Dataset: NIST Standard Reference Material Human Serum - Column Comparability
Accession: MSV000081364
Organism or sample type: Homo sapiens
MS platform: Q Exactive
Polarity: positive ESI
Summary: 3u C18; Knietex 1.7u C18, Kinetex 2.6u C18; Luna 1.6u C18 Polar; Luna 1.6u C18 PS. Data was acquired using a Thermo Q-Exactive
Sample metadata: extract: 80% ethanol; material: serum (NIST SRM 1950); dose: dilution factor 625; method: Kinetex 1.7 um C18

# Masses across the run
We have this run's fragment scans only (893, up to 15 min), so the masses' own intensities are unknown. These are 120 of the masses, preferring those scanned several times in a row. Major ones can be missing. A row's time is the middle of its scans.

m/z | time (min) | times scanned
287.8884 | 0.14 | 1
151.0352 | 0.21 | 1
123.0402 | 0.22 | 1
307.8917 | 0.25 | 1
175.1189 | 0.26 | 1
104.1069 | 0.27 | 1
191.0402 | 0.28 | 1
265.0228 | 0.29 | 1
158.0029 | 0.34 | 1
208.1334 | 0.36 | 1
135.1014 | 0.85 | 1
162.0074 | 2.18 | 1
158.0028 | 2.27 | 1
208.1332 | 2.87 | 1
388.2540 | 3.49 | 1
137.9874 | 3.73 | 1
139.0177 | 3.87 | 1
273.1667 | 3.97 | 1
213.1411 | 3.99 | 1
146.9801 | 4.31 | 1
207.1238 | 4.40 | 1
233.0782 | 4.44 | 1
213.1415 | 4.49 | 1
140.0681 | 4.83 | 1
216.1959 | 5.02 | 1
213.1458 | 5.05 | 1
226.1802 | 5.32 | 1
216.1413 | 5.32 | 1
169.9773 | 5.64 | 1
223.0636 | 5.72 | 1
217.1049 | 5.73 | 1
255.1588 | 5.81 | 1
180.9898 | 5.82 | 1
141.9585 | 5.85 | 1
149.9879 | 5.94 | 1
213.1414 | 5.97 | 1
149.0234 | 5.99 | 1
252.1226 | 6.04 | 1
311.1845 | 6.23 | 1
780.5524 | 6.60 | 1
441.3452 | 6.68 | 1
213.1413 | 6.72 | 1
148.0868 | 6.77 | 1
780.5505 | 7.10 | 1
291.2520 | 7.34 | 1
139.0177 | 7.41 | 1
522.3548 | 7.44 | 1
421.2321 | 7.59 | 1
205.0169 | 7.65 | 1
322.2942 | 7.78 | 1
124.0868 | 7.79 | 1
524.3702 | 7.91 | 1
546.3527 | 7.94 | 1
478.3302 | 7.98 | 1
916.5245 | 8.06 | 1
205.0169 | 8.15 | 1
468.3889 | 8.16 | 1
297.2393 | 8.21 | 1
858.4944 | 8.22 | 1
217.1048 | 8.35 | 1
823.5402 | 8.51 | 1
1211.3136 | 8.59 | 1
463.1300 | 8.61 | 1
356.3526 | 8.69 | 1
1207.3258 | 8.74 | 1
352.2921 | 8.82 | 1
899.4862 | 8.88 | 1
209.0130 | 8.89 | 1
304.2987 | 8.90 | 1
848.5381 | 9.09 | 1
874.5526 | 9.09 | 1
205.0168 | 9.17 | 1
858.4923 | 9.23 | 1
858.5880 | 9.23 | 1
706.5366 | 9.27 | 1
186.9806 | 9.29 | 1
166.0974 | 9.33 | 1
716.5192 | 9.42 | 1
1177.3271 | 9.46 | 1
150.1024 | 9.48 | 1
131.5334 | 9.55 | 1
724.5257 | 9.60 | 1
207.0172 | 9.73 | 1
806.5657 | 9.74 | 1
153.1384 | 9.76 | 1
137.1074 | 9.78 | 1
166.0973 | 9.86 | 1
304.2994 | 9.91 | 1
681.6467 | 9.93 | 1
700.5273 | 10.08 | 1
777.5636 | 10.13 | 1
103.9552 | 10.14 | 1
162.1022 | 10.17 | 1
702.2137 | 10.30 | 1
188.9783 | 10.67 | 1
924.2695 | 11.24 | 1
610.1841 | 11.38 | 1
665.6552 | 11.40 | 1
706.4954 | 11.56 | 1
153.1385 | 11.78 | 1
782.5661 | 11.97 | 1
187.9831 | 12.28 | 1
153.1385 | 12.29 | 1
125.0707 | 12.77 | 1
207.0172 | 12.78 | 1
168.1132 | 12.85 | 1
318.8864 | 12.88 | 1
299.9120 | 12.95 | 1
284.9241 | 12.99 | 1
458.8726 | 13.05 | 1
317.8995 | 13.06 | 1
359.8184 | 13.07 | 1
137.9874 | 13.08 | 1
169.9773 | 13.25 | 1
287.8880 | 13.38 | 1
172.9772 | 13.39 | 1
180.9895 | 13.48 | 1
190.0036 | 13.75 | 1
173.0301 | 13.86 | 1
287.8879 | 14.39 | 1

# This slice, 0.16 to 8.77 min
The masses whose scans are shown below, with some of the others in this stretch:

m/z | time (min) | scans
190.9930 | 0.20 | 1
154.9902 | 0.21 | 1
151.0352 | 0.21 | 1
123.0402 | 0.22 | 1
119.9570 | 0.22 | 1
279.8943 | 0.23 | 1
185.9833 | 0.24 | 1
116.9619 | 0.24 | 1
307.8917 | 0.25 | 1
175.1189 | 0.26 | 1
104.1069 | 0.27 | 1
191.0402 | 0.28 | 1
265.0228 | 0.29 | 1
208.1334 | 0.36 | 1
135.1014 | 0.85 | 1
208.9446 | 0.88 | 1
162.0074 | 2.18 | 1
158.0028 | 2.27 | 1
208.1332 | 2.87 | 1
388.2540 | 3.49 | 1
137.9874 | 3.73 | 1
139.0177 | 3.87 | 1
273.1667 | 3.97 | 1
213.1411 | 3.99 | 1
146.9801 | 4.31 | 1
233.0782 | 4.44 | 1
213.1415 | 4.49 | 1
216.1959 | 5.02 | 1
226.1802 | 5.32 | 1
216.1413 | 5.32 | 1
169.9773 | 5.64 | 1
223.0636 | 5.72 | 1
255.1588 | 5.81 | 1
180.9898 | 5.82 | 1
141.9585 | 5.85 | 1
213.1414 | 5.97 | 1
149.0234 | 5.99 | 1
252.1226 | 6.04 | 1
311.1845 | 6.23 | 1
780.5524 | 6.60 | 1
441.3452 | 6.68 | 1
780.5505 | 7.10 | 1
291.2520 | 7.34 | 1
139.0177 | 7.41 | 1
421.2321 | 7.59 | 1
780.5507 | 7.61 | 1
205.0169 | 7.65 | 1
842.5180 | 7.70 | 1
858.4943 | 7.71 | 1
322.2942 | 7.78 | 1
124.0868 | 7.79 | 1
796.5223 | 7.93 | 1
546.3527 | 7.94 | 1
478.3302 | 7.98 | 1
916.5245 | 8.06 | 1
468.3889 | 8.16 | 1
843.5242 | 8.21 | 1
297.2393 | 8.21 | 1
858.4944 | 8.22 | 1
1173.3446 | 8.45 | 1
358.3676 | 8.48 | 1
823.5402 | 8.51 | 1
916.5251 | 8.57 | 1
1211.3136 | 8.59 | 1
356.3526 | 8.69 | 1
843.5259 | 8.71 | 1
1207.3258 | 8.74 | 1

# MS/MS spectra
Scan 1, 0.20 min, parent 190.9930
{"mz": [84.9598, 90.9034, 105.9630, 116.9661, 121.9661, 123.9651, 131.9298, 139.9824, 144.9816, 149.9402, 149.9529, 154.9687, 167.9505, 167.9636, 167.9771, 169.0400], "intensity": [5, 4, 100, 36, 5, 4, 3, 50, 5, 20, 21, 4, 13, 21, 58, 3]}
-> Likely inorganic or metal-containing ion.

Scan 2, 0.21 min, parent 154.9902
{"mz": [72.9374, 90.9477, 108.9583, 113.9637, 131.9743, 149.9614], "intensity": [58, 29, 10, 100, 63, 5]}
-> Likely inorganic or metal-containing ion.

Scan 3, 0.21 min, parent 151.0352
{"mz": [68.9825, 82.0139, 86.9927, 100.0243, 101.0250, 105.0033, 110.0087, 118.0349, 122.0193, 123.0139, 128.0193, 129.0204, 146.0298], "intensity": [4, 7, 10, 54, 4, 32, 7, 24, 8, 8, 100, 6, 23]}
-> Reads as magnesium adduct ion (MgC5H7N2O2+).

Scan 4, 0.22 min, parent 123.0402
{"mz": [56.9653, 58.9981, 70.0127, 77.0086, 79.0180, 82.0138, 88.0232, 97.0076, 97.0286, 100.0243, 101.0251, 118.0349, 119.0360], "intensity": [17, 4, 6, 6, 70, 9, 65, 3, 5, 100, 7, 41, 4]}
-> Reads as magnesium adduct ion (MgC4H7N2O+). A better scan would help confirm this.

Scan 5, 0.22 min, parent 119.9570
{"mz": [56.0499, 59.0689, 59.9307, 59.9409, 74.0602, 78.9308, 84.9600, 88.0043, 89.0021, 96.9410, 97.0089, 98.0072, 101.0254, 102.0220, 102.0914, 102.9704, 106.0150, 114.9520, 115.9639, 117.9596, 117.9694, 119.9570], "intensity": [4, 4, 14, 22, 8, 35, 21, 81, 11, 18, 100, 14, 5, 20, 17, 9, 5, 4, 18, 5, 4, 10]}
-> No confident match or formula.

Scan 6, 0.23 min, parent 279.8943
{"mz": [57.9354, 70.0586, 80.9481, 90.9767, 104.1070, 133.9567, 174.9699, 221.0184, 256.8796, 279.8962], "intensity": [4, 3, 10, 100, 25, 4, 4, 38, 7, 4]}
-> Likely inorganic or metal-containing ion. A better scan would help confirm this.

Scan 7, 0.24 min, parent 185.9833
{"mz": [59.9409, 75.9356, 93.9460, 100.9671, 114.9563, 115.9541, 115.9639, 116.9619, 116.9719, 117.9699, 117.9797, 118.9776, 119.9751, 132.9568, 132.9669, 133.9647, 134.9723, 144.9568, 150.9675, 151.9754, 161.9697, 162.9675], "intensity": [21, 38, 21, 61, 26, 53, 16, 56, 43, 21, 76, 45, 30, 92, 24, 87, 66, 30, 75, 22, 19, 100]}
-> Likely inorganic or metal-containing ion.

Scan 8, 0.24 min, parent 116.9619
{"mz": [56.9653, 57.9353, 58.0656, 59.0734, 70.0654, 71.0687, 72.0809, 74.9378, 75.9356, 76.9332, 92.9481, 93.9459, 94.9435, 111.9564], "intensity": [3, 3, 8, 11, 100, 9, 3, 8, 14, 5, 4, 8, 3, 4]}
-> Likely inorganic or metal-containing ion. A better scan would help confirm this.

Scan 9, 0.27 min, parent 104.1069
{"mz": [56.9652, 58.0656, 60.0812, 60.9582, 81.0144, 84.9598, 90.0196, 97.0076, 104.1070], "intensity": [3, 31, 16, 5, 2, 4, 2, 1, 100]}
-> Tentative composition C5H14NO+.
Peak assignments: 58.0656: C3H8N+; 60.0812: C3H10N+; 104.1070: C5H14NO+ precursor

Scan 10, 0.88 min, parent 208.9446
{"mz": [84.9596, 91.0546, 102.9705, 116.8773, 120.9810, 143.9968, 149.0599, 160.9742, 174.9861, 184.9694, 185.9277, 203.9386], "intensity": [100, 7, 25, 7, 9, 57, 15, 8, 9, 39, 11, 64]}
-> Likely inorganic or metal-containing ion.

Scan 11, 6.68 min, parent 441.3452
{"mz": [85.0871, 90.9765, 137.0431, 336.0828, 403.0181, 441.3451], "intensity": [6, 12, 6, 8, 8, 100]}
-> Composition C26H46N2NaO2+; not identified further. This ion alone may not settle the call.

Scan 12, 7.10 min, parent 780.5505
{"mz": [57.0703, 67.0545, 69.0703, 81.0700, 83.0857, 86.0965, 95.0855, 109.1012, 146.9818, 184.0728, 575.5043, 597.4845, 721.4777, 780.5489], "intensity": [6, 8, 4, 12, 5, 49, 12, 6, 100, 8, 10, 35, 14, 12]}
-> Ion C42H80NNaO8P+, likely [M+Na]+ of C42H80NO8P; structure open. Likely class: Glycerophospholipids.
Peak assignments: 57.0703: C4H9+; 67.0545: C5H7+; 81.0700: C6H9+; 83.0857: C6H11+; 86.0965: C5H12N+; 95.0855: C7H11+; 109.1012: C8H13+; 146.9818: C2H5NaO4P+; 575.5043: C37H67O4+; 721.4777: C39H71NaO8P+; 780.5489: C42H80NNaO8P+ precursor

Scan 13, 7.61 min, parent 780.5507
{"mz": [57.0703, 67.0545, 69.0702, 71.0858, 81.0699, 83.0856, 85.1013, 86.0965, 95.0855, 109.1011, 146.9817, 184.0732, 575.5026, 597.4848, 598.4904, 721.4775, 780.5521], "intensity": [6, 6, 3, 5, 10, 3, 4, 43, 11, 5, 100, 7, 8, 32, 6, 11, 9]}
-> Ion C42H80NNaO8P+, likely [M+Na]+ of C42H80NO8P; structure open. Likely class: Glycerophospholipids.
Peak assignments: 57.0703: C4H9+; 67.0545: C5H7+; 71.0858: C5H11+; 81.0699: C6H9+; 86.0965: C5H12N+; 95.0855: C7H11+; 109.1011: C8H13+; 146.9817: C2H5NaO4P+; 721.4775: C39H71NaO8P+; 780.5521: C42H80NNaO8P+ precursor

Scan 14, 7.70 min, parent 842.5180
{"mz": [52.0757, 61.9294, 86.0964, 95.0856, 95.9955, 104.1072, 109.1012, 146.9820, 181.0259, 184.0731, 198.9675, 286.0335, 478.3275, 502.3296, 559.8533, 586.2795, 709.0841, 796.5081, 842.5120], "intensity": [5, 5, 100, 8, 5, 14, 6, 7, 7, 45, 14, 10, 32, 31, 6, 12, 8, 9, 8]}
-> Unassigned.

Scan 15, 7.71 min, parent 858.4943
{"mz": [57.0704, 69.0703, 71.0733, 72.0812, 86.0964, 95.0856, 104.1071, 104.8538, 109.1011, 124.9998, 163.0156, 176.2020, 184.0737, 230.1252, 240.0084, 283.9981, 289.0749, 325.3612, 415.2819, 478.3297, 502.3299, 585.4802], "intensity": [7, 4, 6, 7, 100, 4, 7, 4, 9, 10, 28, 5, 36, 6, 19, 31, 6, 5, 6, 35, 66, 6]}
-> Unknown.

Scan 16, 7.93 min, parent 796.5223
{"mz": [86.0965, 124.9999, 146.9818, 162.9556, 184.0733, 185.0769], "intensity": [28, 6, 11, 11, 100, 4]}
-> Tentative composition C45H76NNaO7P+. This ion alone may not settle the call.
Peak assignments: 86.0965: C5H12N+; 146.9818: C2H5NaO4P+

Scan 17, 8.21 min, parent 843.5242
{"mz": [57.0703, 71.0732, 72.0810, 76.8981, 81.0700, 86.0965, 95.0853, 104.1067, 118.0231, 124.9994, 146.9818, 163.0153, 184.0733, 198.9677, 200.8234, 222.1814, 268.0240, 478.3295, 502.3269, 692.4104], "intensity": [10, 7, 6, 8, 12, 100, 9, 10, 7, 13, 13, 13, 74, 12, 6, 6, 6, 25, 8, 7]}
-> Unassigned.

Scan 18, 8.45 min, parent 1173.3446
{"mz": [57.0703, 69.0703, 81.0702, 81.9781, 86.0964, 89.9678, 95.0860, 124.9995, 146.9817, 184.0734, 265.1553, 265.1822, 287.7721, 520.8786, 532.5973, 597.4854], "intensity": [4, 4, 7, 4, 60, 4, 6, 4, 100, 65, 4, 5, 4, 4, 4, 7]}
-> No confident match or formula.

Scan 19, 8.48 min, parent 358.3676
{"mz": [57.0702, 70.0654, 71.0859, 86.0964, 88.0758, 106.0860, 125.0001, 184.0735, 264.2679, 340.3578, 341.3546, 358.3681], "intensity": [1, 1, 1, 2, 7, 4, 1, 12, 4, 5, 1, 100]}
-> Neutral losses: H2O to 340.3578.

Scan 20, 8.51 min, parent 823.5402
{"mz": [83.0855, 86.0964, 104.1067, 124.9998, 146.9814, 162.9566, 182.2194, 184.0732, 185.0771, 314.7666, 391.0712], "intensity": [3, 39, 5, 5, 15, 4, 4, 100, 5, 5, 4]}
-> Unassigned.

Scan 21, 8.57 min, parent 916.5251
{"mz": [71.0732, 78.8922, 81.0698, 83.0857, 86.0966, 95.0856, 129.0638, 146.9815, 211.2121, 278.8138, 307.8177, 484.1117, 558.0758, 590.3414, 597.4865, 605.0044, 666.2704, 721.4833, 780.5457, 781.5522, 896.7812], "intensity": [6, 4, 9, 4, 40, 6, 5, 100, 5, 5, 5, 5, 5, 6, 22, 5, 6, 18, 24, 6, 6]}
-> No annotation.

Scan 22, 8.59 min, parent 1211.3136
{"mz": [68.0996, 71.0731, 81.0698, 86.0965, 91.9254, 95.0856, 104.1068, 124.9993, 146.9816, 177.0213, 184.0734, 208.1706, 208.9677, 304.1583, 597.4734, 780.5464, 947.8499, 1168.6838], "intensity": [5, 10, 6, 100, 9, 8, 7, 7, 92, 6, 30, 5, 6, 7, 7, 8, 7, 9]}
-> Unassigned.

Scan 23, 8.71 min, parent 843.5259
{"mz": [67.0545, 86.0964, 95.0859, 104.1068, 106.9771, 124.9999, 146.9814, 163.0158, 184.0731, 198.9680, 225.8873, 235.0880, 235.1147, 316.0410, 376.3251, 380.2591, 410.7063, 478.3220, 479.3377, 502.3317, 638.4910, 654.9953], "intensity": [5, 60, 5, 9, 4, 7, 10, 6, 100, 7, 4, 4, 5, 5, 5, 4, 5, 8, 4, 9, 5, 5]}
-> No confident match or formula.

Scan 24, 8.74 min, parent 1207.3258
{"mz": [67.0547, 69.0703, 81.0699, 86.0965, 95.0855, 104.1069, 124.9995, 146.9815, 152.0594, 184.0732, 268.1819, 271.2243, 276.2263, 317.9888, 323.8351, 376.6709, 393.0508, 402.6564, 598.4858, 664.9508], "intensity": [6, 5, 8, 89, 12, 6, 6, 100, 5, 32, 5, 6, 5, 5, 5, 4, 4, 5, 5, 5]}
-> Not annotated.

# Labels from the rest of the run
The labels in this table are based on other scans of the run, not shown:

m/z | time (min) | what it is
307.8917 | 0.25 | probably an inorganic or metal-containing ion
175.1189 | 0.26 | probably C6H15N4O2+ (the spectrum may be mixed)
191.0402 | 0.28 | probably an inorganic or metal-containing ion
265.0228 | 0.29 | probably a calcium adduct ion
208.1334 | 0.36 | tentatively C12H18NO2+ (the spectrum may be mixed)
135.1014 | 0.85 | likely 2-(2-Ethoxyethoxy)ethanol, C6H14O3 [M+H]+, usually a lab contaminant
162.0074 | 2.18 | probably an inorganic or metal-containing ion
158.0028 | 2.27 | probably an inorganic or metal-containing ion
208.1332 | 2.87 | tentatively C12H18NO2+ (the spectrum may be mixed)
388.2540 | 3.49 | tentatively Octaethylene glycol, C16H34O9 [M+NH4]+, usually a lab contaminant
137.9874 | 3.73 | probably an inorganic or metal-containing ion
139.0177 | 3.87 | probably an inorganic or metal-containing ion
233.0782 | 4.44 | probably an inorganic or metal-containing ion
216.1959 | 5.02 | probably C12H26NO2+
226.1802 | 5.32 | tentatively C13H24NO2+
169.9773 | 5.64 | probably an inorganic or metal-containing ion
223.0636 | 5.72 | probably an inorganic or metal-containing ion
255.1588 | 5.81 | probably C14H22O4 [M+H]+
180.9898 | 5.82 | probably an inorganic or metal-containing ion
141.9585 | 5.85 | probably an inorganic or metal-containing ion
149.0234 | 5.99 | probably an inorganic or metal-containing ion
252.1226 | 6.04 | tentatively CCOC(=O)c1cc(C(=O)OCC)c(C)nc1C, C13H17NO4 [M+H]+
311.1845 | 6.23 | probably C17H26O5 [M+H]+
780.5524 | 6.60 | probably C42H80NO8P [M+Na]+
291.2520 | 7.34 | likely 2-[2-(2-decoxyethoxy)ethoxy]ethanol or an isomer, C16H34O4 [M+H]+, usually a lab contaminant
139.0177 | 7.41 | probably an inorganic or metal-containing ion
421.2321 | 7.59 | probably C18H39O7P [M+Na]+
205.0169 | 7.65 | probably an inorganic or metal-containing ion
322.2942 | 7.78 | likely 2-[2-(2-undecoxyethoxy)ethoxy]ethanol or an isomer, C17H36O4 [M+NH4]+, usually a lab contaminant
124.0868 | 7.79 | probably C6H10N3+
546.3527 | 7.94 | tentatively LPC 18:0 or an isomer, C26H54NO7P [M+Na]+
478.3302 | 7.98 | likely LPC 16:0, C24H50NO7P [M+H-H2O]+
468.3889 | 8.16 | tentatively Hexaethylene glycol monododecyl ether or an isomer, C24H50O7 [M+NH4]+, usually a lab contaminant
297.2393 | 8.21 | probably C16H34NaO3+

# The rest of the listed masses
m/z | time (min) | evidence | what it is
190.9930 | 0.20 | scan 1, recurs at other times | probably an inorganic or metal-containing ion (perhaps background, or a peak's tail)
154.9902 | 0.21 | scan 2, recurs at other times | probably an inorganic or metal-containing ion (perhaps background, or a peak's tail)
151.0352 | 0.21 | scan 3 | probably a magnesium adduct ion
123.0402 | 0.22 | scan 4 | probably a magnesium adduct ion
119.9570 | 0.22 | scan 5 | not assigned
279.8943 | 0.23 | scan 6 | probably an inorganic or metal-containing ion
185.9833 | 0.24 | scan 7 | probably an inorganic or metal-containing ion
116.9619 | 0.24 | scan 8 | probably an inorganic or metal-containing ion
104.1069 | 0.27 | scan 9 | tentatively C5H14NO+
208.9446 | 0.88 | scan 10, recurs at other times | probably an inorganic or metal-containing ion (perhaps background, or a peak's tail)
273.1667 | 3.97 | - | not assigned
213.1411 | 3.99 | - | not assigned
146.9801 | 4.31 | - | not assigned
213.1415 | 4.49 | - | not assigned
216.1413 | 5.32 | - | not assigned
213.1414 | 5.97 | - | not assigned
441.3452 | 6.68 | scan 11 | probably C26H46N2NaO2+
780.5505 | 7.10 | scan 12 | probably C42H80NO8P [M+Na]+
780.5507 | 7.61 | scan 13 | probably C42H80NO8P [M+Na]+
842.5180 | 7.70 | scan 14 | not assigned
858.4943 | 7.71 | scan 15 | not assigned
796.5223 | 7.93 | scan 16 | tentatively C45H76NNaO7P+
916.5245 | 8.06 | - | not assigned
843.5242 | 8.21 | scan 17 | not assigned
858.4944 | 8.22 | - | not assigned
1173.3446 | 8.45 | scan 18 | not assigned
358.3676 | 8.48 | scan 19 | not assigned
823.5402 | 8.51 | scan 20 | not assigned
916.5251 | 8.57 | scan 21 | not assigned
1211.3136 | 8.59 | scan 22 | not assigned
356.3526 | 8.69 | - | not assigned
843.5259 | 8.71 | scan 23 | not assigned
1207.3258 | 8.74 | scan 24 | not assigned